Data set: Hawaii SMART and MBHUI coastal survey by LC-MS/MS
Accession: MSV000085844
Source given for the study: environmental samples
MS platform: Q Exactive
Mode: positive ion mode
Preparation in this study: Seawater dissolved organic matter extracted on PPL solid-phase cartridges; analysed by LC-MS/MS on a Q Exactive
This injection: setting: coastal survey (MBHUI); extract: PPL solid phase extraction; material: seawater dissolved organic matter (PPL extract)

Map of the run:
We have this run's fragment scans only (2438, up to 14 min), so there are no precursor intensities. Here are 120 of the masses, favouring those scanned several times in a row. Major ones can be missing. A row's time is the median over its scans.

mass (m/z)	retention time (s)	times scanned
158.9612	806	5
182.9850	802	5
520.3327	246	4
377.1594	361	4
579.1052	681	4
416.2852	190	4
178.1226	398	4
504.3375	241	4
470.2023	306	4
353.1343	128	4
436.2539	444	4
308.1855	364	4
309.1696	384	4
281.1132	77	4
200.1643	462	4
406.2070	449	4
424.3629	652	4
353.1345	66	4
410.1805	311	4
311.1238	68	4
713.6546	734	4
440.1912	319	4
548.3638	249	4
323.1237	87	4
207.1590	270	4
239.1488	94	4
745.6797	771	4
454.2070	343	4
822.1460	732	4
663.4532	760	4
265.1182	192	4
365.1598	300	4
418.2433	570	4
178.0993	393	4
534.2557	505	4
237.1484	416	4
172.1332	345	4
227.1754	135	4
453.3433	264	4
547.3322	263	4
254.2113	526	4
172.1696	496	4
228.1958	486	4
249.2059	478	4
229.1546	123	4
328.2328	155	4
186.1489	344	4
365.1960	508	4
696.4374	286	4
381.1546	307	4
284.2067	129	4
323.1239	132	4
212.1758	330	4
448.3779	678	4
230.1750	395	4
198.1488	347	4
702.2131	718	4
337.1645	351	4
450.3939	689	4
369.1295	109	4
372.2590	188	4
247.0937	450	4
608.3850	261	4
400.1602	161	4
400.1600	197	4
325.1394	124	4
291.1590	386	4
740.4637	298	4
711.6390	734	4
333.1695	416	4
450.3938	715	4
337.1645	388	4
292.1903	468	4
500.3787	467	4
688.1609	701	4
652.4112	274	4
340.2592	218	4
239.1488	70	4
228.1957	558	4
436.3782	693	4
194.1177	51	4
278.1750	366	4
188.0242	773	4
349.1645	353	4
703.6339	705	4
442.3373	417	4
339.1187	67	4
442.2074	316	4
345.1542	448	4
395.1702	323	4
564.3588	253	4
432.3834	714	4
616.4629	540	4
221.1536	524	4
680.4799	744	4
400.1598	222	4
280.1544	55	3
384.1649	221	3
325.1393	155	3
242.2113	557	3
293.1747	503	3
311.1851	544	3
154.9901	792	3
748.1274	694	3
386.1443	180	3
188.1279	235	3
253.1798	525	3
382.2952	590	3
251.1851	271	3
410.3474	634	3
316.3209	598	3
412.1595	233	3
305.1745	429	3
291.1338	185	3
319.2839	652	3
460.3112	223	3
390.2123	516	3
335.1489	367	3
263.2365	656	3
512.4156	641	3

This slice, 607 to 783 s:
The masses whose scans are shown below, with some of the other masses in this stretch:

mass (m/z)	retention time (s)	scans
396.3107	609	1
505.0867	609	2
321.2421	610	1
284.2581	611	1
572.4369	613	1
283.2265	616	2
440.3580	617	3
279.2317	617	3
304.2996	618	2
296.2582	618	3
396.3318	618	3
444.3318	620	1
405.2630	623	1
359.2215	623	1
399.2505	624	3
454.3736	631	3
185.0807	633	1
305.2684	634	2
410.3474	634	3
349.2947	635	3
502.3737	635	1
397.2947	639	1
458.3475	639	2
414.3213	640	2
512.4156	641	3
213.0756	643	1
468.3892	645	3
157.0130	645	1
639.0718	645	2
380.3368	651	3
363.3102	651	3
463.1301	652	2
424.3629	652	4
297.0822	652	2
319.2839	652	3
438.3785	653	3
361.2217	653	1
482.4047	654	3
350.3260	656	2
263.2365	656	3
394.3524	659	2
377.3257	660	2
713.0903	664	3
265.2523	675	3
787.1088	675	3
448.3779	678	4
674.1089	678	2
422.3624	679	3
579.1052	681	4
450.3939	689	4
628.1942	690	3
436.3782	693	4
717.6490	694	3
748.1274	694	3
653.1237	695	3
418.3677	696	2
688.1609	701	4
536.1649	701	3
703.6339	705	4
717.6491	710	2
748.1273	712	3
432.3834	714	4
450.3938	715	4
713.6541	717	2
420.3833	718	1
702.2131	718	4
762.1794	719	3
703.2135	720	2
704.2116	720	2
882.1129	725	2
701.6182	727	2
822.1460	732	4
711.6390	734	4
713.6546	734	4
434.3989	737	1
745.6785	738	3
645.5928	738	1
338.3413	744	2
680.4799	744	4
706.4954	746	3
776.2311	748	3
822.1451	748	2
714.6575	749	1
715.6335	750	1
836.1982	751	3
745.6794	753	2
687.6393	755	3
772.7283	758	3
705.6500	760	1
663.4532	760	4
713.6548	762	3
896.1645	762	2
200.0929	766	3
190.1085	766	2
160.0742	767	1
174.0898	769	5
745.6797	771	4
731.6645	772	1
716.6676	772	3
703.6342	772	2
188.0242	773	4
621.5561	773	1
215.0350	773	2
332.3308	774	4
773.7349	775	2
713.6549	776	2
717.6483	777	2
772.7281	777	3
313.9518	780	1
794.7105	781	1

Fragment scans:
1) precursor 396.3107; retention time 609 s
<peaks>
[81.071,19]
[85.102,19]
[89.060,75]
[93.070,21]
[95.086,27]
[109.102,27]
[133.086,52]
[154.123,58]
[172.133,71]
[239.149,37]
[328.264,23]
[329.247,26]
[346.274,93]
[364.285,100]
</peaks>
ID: The ion is C23H42NO4+. Confidence 0.99.
Assigned peaks:
- 81.071 = C6H9+
- 85.102 = C6H13+
- 93.070 = C7H9+
- 95.086 = C7H11+
- 109.102 = C8H13+
- 154.123 = C9H16NO+
- 172.133 = C9H18NO2+
- 328.264 = C22H34NO+
- 329.247 = C22H33O2+
- 346.274 = C22H36NO2+
- 364.285 = C22H38NO3+ (CH4O lost)

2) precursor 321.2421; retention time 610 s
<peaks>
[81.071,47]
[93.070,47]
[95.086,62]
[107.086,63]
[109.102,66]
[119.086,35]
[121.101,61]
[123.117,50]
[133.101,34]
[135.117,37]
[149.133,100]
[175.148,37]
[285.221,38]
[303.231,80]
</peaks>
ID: Likely formula C20H32O3 ([M+H]+, ion C20H33O3+). Confidence 0.84.
Assigned peaks:
- 81.071 = C6H9+
- 93.070 = C7H9+
- 95.086 = C7H11+
- 107.086 = C8H11+
- 109.102 = C8H13+
- 119.086 = C9H11+
- 121.101 = C9H13+
- 123.117 = C9H15+
- 133.101 = C10H13+
- 135.117 = C10H15+
- 149.133 = C11H17+
- 175.148 = C13H19+

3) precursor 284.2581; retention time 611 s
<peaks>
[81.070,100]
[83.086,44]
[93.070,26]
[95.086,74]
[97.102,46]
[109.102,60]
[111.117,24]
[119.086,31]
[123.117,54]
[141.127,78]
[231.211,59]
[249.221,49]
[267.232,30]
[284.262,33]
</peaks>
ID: The ion is C17H34NO2+. Confidence 1.00.
Assigned peaks:
- 81.070 = C6H9+
- 83.086 = C6H11+
- 93.070 = C7H9+
- 95.086 = C7H11+
- 97.102 = C7H13+
- 109.102 = C8H13+
- 111.117 = C8H15+
- 119.086 = C9H11+
- 123.117 = C9H15+
- 141.127 = C9H17O+
- 231.211 = C17H27+ (2 H2O + NH3 lost)
- 249.221 = C17H29O+ (H2O + NH3 lost)
- 267.232 = C17H31O2+ (NH3 lost)
- 284.262 = C17H34NO2+ precursor

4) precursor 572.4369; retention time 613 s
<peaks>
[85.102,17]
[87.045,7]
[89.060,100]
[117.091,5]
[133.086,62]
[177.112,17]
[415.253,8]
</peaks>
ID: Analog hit: Polidocanol | CCCCCCCCCCCCOCCOCCOCCOCCOCCOCCOCCOCCOCCO | [M+NH4]+ | delta -28.0313 | -C2H4. That gives C28H58O10 ([M+NH4]+). Treat the relationship as a lead only.
Assigned peaks:
- 85.102 = C6H13+
- 87.045 = C4H7O2+
- 89.060 = C4H9O2+
- 117.091 = C6H13O2+
- 133.086 = C6H13O3+
- 177.112 = C8H17O4+

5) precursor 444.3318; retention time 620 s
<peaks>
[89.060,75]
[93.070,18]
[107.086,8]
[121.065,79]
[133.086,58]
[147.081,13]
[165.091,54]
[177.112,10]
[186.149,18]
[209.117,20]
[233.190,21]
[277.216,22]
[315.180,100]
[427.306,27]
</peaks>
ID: The ion is C24H46NO6+. Confidence 1.00.
Assigned peaks:
- 93.070 = C7H9+
- 107.086 = C8H11+
- 121.065 = C8H9O+
- 147.081 = C10H11O+
- 165.091 = C10H13O2+
- 186.149 = C10H20NO2+
- 209.117 = C12H17O3+
- 233.190 = C16H25O+
- 315.180 = C16H27O6+
- 427.306 = C24H43O6+ (NH3 lost)

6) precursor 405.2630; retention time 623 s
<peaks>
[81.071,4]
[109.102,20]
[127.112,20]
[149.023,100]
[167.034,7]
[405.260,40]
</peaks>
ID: Likely formula C24H36O5 ([M+H]+, ion C24H37O5+). Confidence 0.96.
Structure candidates for C24H36O5 [M+H]+, most likely first:
- 2-O-octanoyl 1-O-octyl benzene-1,2-dicarboxylate, CCCCCCCCOC(=O)c1ccccc1C(=O)OC(=O)CCCCCCC, p=0.07
- CCCCC(CC)COC(=O)c1ccccc1C(=O)OCC(CC)CCC(C)=O (in silico), p=0.05
- CCCCCCCCOC(=O)c1ccccc1C(=O)OCCCCCCCC=O (in silico), p=0.03
- not listed, p=0.85
Assigned peaks:
- 81.071 = C6H9+
- 109.102 = C8H13+
- 127.112 = C8H15O+
- 149.023 = C8H5O3+
- 167.034 = C8H7O4+
- 405.260 = C24H37O5+ precursor

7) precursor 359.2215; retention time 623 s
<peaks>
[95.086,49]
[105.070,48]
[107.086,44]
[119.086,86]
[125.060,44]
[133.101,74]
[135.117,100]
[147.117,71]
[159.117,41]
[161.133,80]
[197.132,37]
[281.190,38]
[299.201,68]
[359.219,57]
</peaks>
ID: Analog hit: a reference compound | COC(=O)C1(C)CCCC2(C)C3CCC4CC3(CCC12)CC4C(=O)O | [M+H-H2O]+ | delta +27.9949 | +CO. That gives C22H31O4+. The scaffold is a hypothesis.
Assigned peaks:
- 95.086 = C7H11+
- 105.070 = C8H9+
- 107.086 = C8H11+
- 119.086 = C9H11+
- 133.101 = C10H13+
- 135.117 = C10H15+
- 147.117 = C11H15+
- 159.117 = C12H15+
- 161.133 = C12H17+
- 197.132 = C15H17+
- 281.190 = C20H25O+ (C2H6O3 lost)
- 299.201 = C20H27O2+ (C2H4O2 lost)
- 359.219 = C22H31O4+ precursor

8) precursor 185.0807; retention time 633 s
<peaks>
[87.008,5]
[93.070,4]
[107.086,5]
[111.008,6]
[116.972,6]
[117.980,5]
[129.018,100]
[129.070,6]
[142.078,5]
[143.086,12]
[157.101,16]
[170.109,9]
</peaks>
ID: The ion is C9H13O4+. May be an in-source fragment. Confidence 0.99.
Assigned peaks:
- 87.008 = C3H3O3+ (C6H10O lost)
- 93.070 = C7H9+ (C2H4O4 lost)
- 107.086 = C8H11+ (CH2O4 lost)
- 111.008 = C5H3O3+ (C4H10O lost)
- 129.018 = C5H5O4+ (C4H8 lost)

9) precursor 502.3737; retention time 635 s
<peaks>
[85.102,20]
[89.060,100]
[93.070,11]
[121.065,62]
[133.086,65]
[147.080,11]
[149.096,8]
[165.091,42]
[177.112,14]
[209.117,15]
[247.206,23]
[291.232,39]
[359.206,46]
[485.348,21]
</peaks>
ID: The ion is C27H52NO7+. Confidence 1.00.
Assigned peaks:
- 85.102 = C6H13+
- 93.070 = C7H9+
- 121.065 = C8H9O+
- 147.080 = C10H11O+
- 149.096 = C10H13O+
- 165.091 = C10H13O2+
- 209.117 = C12H17O3+
- 247.206 = C17H27O+
- 359.206 = C18H31O7+
- 485.348 = C27H49O7+ (NH3 lost)

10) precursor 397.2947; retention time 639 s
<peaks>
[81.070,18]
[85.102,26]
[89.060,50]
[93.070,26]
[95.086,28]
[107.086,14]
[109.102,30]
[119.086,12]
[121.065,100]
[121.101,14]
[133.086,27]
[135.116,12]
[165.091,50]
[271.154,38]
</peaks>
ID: Likely formula C23H40O5 ([M+H]+, ion C23H41O5+). Confidence 0.92.
Structure candidates for C23H40O5 [M+H]+, most likely first:
- CCCCCCC(C)(C)c1ccc(OCCOCCOCCOCCO)cc1, p=0.25
- nonoxynol 4, CCCCCCCCCc1ccc(OCCOCCOCCOCCO)cc1, p=0.19
- not listed, p=0.56
Assigned peaks:
- 81.070 = C6H9+
- 85.102 = C6H13+
- 93.070 = C7H9+
- 95.086 = C7H11+
- 107.086 = C8H11+
- 109.102 = C8H13+
- 119.086 = C9H11+
- 121.065 = C8H9O+
- 121.101 = C9H13+
- 135.116 = C10H15+
- 165.091 = C10H13O2+
- 271.154 = C14H23O5+

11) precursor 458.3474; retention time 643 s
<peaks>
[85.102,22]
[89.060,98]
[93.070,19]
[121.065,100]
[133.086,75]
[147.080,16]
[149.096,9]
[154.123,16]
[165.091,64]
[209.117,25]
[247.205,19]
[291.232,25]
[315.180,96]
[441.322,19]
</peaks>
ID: The ion is C25H48NO6+. Confidence 1.00.
Assigned peaks:
- 85.102 = C6H13+
- 93.070 = C7H9+
- 121.065 = C8H9O+
- 147.080 = C10H11O+
- 149.096 = C10H13O+
- 154.123 = C9H16NO+
- 165.091 = C10H13O2+
- 209.117 = C12H17O3+
- 247.205 = C17H27O+
- 315.180 = C16H27O6+
- 441.322 = C25H45O6+ (NH3 lost)

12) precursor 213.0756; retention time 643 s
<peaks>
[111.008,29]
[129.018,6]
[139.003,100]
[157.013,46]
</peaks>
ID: Likely formula C10H12O5 ([M+H]+, ion C10H13O5+). Confidence 0.78.
Structure candidates for C10H12O5 [M+H]+, most likely first:
- butyl 2-(2,5-dioxofuran-3-yl)acetate, CCCCOC(=O)CC1=CC(=O)OC1=O, p=0.08
- 5-butoxycarbonylfuran-2-carboxylic acid, CCCCOC(=O)c1ccc(C(=O)O)o1, p=0.04
- CC(C)COC(=O)C=C1C=C(O)C(=O)O1, p=0.04
- not listed, p=0.84
Assigned peaks:
- 111.008 = C5H3O3+
- 129.018 = C5H5O4+ (C5H8O lost)
- 157.013 = C6H5O5+ (C4H8 lost)

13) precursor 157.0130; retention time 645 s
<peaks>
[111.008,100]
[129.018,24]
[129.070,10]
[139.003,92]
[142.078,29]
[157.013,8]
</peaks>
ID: The ion is C6H5O5+. May be an in-source fragment. Confidence 0.94.
Assigned peaks:
- 111.008 = C5H3O3+ (CH2O2 lost)
- 129.018 = C5H5O4+ (CO lost)
- 157.013 = C6H5O5+ precursor

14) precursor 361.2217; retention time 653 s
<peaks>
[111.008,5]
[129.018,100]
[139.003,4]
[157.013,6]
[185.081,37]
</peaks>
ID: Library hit: Tributyl citrate; C18H32O7; [M+H]+; CCCCOC(=O)CC(O)(CC(=O)OCCCC)C(=O)OCCCC.
Assigned peaks:
- 111.008 = C5H3O3+
- 129.018 = C5H5O4+
- 157.013 = C6H5O5+
- 185.081 = C9H13O4+

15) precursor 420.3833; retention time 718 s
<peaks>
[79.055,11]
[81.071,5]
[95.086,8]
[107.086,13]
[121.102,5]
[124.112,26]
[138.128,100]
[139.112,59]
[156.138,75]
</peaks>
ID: The ion is C27H50NO2+. Confidence 0.97.
Assigned peaks:
- 79.055 = C6H7+
- 81.071 = C6H9+
- 95.086 = C7H11+
- 107.086 = C8H11+
- 121.102 = C9H13+
- 124.112 = C8H14N+
- 138.128 = C9H16N+
- 139.112 = C9H15O+
- 156.138 = C9H18NO+

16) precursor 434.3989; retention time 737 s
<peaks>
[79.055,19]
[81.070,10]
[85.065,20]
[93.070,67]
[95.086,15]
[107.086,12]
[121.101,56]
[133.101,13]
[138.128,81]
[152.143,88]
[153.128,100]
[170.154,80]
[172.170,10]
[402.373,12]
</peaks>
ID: Likely formula C28H51NO2 ([M+H]+, ion C28H52NO2+). Confidence 0.76.
Assigned peaks:
- 79.055 = C6H7+
- 81.070 = C6H9+
- 85.065 = C5H9O+
- 93.070 = C7H9+
- 95.086 = C7H11+
- 107.086 = C8H11+
- 121.101 = C9H13+
- 133.101 = C10H13+
- 138.128 = C9H16N+
- 152.143 = C10H18N+
- 153.128 = C10H17O+
- 170.154 = C10H20NO+
- 172.170 = C10H22NO+
- 402.373 = C27H48NO+ (CH4O lost)

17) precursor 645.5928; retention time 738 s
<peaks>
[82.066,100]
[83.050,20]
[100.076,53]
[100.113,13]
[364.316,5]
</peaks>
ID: Ion formula probably C41H77N2O3+. Confidence 0.57.
Structure candidates for C41H76N2O3 [M+H]+, most likely first:
- CCCCCCCCC=CCCCCCCCC(=O)NC(CCC(C)=O)NC(=O)CCCCCCCC=CCCCCCCCC (in silico), p=0.14
- not listed, p=0.86
Assigned peaks:
- 82.066 = C5H8N+
- 83.050 = C5H7O+
- 100.076 = C5H10NO+
- 100.113 = C6H14N+

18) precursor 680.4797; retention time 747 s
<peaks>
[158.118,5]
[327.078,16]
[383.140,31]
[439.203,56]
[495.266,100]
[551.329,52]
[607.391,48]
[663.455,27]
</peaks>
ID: Likely Tris(2,4-di-tert-butylphenyl)phosphate, CC(C)(C)c1ccc(OP(=O)(Oc2ccc(C(C)(C)C)cc2C(C)(C)C)Oc2ccc(C(C)(C)C)cc2C(C)(C)C)c(C(C)(C)C)c1 (C42H63O4P, [M+NH4]+). Confidence 0.84.
Structure candidates for C42H63O4P [M+NH4]+, most likely first:
- Tris(2,4-di-tert-butylphenyl)phosphate, CC(C)(C)c1ccc(OP(=O)(Oc2ccc(C(C)(C)C)cc2C(C)(C)C)Oc2ccc(C(C)(C)C)cc2C(C)(C)C)c(C(C)(C)C)c1, p=0.84
- not listed, p=0.16
Assigned peaks:
- 327.078 = C18H16O4P+
- 383.140 = C22H24O4P+
- 439.203 = C26H32O4P+
- 495.266 = C30H40O4P+
- 551.329 = C34H48O4P+
- 607.391 = C38H56O4P+ (C4H11N lost)
- 663.455 = C42H64O4P+ (NH3 lost)

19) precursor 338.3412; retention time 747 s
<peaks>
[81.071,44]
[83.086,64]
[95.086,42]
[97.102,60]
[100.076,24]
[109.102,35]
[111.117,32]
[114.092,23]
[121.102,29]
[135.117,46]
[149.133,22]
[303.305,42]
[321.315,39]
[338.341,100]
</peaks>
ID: Likely formula C22H43NO ([M+H]+, ion C22H44NO+). Confidence 0.98.
Assigned peaks:
- 81.071 = C6H9+
- 83.086 = C6H11+
- 95.086 = C7H11+
- 97.102 = C7H13+
- 100.076 = C5H10NO+
- 109.102 = C8H13+
- 111.117 = C8H15+
- 114.092 = C6H12NO+
- 121.102 = C9H13+
- 135.117 = C10H15+
- 149.133 = C11H17+
- 303.305 = C22H39+ (H2O + NH3 lost)
- 321.315 = C22H41O+ (NH3 lost)
- 338.341 = C22H44NO+ precursor

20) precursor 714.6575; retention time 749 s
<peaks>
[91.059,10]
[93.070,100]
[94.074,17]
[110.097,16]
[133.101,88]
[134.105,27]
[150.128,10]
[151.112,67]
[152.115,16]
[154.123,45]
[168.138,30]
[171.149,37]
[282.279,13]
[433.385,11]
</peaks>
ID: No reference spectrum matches. Formula: undetermined. By mass alone: 168.138 C10H18NO+, 154.123 C9H16NO+, 151.112 C10H15O+, 150.128 C10H16N+, 133.101 C10H13+, 110.097 C7H12N+, 93.070 C7H9+.

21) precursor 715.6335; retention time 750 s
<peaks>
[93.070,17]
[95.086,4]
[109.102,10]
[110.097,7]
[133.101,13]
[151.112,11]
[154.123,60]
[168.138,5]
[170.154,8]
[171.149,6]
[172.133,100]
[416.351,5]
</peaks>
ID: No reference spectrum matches. Formula candidates: C45H83N2O4+ 0.70. If C45H83N2O4+: fragments: 172.133 C9H18NO2+, 171.149 C9H19N2O+, 170.154 C10H20NO+, 168.138 C10H18NO+, 154.123 C9H16NO+, 151.112 C10H15O+, 133.101 C10H13+, 110.097 C7H12N+, 109.102 C8H13+, 95.086 C7H11+, 93.070 C7H9+.

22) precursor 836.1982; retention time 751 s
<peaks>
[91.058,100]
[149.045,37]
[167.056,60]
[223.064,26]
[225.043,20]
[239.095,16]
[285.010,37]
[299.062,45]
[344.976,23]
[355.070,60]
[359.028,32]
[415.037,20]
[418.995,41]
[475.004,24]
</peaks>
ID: Likely siloxane background ion. Confidence 0.95.

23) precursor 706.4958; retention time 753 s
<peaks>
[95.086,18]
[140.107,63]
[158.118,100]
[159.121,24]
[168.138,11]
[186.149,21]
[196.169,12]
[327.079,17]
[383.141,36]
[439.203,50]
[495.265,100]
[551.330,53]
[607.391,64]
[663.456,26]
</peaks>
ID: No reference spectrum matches. Formula: undetermined. By mass alone: 168.138 C10H18NO+, 158.118 C8H16NO2+, 140.107 C8H14NO+, 95.086 C7H11+.

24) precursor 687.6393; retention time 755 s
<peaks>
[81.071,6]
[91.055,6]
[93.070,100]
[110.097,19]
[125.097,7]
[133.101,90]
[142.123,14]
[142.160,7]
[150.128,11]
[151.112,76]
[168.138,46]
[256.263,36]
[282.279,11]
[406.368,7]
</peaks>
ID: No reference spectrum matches. Formula candidates: C44H83N2O3+ 0.67. The first would be C44H82N2O3 as [M+H]+. If C44H83N2O3+: assigned product ions: 406.368 C26H48NO2+, 282.279 C18H36NO+, 256.263 C16H34NO+, 168.138 C10H18NO+, 151.112 C10H15O+, 150.128 C10H16N+, 142.160 C9H20N+, 142.123 C8H16NO+, 133.101 C10H13+, 125.097 C8H13O+, 110.097 C7H12N+, 93.070 C7H9+, 91.055 C7H7+, 81.071 C6H9+.

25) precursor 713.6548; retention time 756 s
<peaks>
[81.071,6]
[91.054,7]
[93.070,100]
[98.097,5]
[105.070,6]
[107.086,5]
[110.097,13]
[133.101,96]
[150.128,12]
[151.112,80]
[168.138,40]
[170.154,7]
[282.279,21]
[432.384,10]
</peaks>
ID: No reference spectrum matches. Formula candidates: C46H85N2O3+ 0.69. The first would be C46H84N2O3 as [M+H]+. If C46H85N2O3+: fragment formulas: 432.384 C28H50NO2+, 282.279 C18H36NO+, 170.154 C10H20NO+, 168.138 C10H18NO+, 151.112 C10H15O+, 150.128 C10H16N+, 133.101 C10H13+, 110.097 C7H12N+, 107.086 C8H11+, 105.070 C8H9+, 98.097 C6H12N+, 93.070 C7H9+, 91.054 C7H7+, 81.071 C6H9+.

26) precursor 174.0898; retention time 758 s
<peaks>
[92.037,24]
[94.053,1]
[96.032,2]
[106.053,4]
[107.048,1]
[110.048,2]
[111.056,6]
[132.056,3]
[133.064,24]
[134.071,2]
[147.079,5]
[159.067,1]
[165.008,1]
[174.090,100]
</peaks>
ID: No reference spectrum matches. Formula: undetermined. Mass differences fit HCN to 147.079. By mass alone: 159.067 C8H7N4+, 134.071 C7H8N3+, 132.056 C7H6N3+.

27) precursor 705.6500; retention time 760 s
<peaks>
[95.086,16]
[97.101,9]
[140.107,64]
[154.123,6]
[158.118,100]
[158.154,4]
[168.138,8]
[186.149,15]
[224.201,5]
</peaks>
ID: Ion formula probably C44H85N2O4+. Confidence 0.58.
Assigned peaks:
- 95.086 = C7H11+
- 97.101 = C7H13+
- 140.107 = C8H14NO+
- 154.123 = C9H16NO+
- 158.118 = C8H16NO2+
- 158.154 = C9H20NO+
- 168.138 = C10H18NO+
- 186.149 = C10H20NO2+
- 224.201 = C14H26NO+

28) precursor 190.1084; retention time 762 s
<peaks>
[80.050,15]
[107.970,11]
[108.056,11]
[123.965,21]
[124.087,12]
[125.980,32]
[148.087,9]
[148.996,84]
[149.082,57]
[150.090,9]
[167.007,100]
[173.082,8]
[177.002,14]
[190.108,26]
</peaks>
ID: The ion is C9H12N5+. A better scan would help confirm this. Some main peaks are unassigned, so the spectrum may be mixed.

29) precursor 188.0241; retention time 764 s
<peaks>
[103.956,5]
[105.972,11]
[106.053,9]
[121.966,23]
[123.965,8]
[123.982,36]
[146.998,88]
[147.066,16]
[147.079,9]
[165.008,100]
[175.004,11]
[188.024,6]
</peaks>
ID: Likely iron adduct ion: FeC5H12N2O2+. A better scan would help confirm this. Confidence 0.79.

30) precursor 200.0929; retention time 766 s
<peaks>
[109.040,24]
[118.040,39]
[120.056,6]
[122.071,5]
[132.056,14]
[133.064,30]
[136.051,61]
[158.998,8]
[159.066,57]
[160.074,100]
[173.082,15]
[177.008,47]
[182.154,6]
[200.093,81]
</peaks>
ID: The ion is C10H10N5+. A better scan would help confirm this. Confidence 0.91.
Assigned peaks:
- 118.040 = C6H4N3+ (C4H6N2 lost)
- 120.056 = C6H6N3+ (C4H4N2 lost)
- 122.071 = C6H8N3+ (C4H2N2 lost)
- 132.056 = C7H6N3+ (C3H4N2 lost)
- 133.064 = C7H7N3+•
- 159.066 = C8H7N4+ (C2H3N lost)
- 160.074 = C8H8N4+•
- 173.082 = C9H9N4+ (HCN lost)
- 200.093 = C10H10N5+ precursor

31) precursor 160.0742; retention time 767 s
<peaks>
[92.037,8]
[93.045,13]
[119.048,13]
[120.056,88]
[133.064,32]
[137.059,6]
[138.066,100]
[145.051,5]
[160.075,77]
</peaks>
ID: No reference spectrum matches. Formula: undetermined. Mass differences fit HCN to 133.064. By mass alone: 120.056 C6H6N3+, 93.045 C5H5N2+.

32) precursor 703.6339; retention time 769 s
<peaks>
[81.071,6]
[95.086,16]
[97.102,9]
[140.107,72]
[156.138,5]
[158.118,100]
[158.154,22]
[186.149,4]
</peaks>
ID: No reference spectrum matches. Formula candidates: C44H83N2O4+ 0.86. If C44H83N2O4+: peaks explained: 186.149 C10H20NO2+, 158.154 C9H20NO+, 158.118 C8H16NO2+, 156.138 C9H18NO+, 140.107 C8H14NO+, 97.102 C7H13+, 95.086 C7H11+, 81.071 C6H9+.

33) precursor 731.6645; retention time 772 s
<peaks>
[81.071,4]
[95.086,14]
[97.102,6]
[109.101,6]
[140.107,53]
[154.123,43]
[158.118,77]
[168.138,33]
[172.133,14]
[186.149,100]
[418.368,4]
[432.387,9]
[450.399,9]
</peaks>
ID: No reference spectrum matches. Formula candidates: C46H87N2O4+ 0.34. By mass alone: 172.133 C9H18NO2+, 168.138 C10H18NO+, 158.118 C8H16NO2+, 154.123 C9H16NO+, 140.107 C8H14NO+, 109.101 C8H13+, 97.102 C7H13+, 95.086 C7H11+.

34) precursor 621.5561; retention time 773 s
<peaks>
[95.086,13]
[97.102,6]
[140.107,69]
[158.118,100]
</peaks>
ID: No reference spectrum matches. Formula candidates: C38H73N2O4+ 0.82. If C38H73N2O4+: fragments: 158.118 C8H16NO2+, 140.107 C8H14NO+, 97.102 C7H13+, 95.086 C7H11+.

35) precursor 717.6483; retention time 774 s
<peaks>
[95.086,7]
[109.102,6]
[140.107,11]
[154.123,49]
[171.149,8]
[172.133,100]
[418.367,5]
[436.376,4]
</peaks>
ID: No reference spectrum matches. Formula candidates: C45H85N2O4+ 0.19. By mass alone: 172.133 C9H18NO2+, 171.149 C9H19N2O+, 154.123 C9H16NO+, 140.107 C8H14NO+, 109.102 C8H13+, 95.086 C7H11+.

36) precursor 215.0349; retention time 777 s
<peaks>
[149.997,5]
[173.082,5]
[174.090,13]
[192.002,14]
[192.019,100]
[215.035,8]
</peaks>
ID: Likely iron adduct ion: FeC6H13N3O2+. Confidence 0.63.

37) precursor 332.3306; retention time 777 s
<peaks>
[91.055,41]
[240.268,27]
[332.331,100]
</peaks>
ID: Benzyl-dimethyl-tetradecylammonium, CCCCCCCCCCCCCC[N+](C)(C)Cc1ccccc1 or a close isomer (C23H42N, [M]+). Confidence 0.97. Likely class: Benzene and substituted derivatives.
Assigned peaks:
- 91.055 = C7H7+
- 240.268 = C16H34N+ (C7H8 lost)
- 332.331 = C23H42N+ precursor

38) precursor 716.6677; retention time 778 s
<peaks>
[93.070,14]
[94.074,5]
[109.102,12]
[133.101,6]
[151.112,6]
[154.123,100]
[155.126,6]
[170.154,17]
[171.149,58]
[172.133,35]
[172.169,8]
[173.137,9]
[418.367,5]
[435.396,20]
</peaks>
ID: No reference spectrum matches. Formula: undetermined. By mass alone: 172.133 C9H18NO2+, 170.154 C10H20NO+, 154.123 C9H16NO+, 151.112 C10H15O+, 133.101 C10H13+, 109.102 C8H13+, 93.070 C7H9+.

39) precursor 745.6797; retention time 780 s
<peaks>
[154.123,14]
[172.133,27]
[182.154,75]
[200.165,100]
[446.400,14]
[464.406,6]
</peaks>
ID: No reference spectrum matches. Formula candidates: C47H89N2O4+ 0.25. By mass alone: 172.133 C9H18NO2+, 154.123 C9H16NO+.

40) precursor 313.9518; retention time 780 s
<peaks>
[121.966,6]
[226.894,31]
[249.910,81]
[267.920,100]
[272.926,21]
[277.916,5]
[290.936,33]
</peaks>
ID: Likely inorganic or metal-containing ion. Confidence 0.80.

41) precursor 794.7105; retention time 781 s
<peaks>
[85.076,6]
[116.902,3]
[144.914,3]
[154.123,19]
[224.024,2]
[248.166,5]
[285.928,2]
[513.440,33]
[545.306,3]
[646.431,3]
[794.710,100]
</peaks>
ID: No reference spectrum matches. Formula: undetermined. By mass alone: 154.123 C9H16NO+, 85.076 C4H9N2+.

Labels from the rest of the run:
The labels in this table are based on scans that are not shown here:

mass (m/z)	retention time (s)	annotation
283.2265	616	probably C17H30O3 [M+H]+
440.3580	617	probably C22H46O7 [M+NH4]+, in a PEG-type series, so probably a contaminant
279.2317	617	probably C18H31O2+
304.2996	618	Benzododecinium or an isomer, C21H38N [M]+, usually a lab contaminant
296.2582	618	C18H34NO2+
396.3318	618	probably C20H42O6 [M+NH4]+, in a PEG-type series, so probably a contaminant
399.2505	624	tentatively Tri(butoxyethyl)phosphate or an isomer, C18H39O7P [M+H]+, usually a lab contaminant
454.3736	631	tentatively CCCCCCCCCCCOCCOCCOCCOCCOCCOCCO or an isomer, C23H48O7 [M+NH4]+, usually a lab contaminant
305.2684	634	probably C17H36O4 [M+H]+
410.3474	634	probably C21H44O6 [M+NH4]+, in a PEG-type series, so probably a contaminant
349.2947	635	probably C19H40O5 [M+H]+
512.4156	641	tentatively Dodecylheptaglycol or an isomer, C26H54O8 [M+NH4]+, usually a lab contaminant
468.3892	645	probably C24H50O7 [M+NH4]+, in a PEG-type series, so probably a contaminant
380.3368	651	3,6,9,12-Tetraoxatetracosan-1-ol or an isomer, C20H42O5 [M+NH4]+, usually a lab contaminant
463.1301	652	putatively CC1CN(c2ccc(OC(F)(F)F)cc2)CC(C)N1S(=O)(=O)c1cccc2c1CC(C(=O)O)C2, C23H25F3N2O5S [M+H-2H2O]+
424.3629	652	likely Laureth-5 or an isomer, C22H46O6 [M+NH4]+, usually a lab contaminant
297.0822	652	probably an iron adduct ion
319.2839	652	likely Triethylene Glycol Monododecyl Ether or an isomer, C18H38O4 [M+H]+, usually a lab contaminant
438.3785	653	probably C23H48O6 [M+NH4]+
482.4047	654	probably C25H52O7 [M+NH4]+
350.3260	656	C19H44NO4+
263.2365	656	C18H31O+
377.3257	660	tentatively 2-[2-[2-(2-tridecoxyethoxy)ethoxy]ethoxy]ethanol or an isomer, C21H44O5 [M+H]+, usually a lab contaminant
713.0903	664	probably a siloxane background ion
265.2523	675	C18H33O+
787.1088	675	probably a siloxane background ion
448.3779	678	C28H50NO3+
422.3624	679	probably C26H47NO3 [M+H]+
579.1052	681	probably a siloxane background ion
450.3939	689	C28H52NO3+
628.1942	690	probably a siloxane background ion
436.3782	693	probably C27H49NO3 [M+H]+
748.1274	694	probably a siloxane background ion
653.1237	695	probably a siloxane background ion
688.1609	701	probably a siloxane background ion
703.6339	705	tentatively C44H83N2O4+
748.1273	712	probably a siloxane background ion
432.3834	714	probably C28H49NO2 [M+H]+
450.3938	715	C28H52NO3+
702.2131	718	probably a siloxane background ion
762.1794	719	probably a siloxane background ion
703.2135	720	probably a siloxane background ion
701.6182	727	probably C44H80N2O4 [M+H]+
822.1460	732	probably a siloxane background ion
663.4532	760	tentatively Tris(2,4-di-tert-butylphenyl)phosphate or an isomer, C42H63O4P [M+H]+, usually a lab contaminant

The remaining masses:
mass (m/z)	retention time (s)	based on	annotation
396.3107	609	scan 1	C23H42NO4+
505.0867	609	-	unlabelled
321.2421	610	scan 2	probably C20H32O3 [M+H]+
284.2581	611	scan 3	C17H34NO2+
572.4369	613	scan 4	probably C28H58O10 [M+NH4]+, in a PEG-type series, so probably a contaminant
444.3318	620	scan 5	C24H46NO6+
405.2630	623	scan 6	probably C24H36O5 [M+H]+
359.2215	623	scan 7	C22H31O4+
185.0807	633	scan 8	C9H13O4+
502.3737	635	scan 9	C27H52NO7+, in a PEG-type series, so probably a contaminant
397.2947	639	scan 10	probably C23H40O5 [M+H]+
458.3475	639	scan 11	C25H48NO6+, in a PEG-type series, so probably a contaminant
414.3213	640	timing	probably [M+NH4]+ of the molecule that gives 397.2947 (C23H40O5)
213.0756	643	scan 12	probably C10H12O5 [M+H]+
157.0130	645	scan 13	probably C6H5O5+
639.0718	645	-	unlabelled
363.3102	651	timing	probably [M+H]+ of the molecule that gives 380.3368 (3,6,9,12-Tetraoxatetracosan-1-ol or an isomer), usually a lab contaminant
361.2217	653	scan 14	putatively Tributyl citrate, C18H32O7 [M+H]+, usually a lab contaminant
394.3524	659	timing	probably [M+NH4]+ of the molecule that gives 377.3257 (C21H44O5), usually a lab contaminant
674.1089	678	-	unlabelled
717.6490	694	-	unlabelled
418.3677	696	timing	probably [M+H-H2O]+ of the molecule that gives 436.3782 (C27H49NO3)
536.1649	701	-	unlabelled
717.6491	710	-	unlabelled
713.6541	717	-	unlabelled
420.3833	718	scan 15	C27H50NO2+
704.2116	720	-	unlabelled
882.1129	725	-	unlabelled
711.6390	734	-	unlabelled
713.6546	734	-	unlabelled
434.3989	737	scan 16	probably C28H51NO2 [M+H]+
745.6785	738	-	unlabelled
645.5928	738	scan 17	tentatively C41H77N2O3+
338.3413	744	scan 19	probably C22H43NO [M+H]+
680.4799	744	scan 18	likely Tris(2,4-di-tert-butylphenyl)phosphate, C42H63O4P [M+NH4]+, usually a lab contaminant
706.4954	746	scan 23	unlabelled
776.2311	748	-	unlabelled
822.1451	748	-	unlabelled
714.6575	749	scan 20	unlabelled
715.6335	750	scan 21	unlabelled
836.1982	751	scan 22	probably a siloxane background ion
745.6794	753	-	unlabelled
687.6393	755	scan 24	unlabelled
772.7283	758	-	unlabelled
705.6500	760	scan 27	tentatively C44H85N2O4+
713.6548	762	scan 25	unlabelled
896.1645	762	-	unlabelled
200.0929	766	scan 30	probably C10H10N5+
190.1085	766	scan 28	probably C9H12N5+ (the spectrum may be mixed)
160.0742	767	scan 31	unlabelled
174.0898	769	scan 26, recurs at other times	unlabelled (perhaps background, or a peak's tail)
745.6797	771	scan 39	unlabelled
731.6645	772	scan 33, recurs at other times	unlabelled (perhaps background, or a peak's tail)
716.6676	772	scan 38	unlabelled
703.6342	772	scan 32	unlabelled
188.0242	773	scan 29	probably an iron adduct ion
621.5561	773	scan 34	unlabelled
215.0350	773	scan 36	probably an iron adduct ion
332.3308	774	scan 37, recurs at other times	Benzyl-dimethyl-tetradecylammonium or an isomer, C23H42N [M]+, usually a lab contaminant (perhaps background, or a peak's tail)
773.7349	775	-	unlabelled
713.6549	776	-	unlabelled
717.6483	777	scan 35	unlabelled
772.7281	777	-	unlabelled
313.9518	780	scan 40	probably an inorganic or metal-containing ion
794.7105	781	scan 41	unlabelled

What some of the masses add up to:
- At 639 s, 2 masses probably come from one molecule, C23H40O5: 397.2947 [M+H]+ and 414.3213 [M+NH4]+.
- At 651 s, 2 masses probably come from one molecule, 3,6,9,12-Tetraoxatetracosan-1-ol or an isomer (C20H42O5), usually a lab contaminant: 380.3368 [M+NH4]+ and 363.3102 [M+H]+.
- At 660 s, 2 masses probably come from one molecule, tentatively 2-[2-[2-(2-tridecoxyethoxy)ethoxy]ethoxy]ethanol or an isomer (C21H44O5), usually a lab contaminant: 377.3257 [M+H]+ and 394.3524 [M+NH4]+.
- At 693 s, 2 masses probably come from one molecule, C27H49NO3: 436.3782 [M+H]+ and 418.3677 [M+H-H2O]+.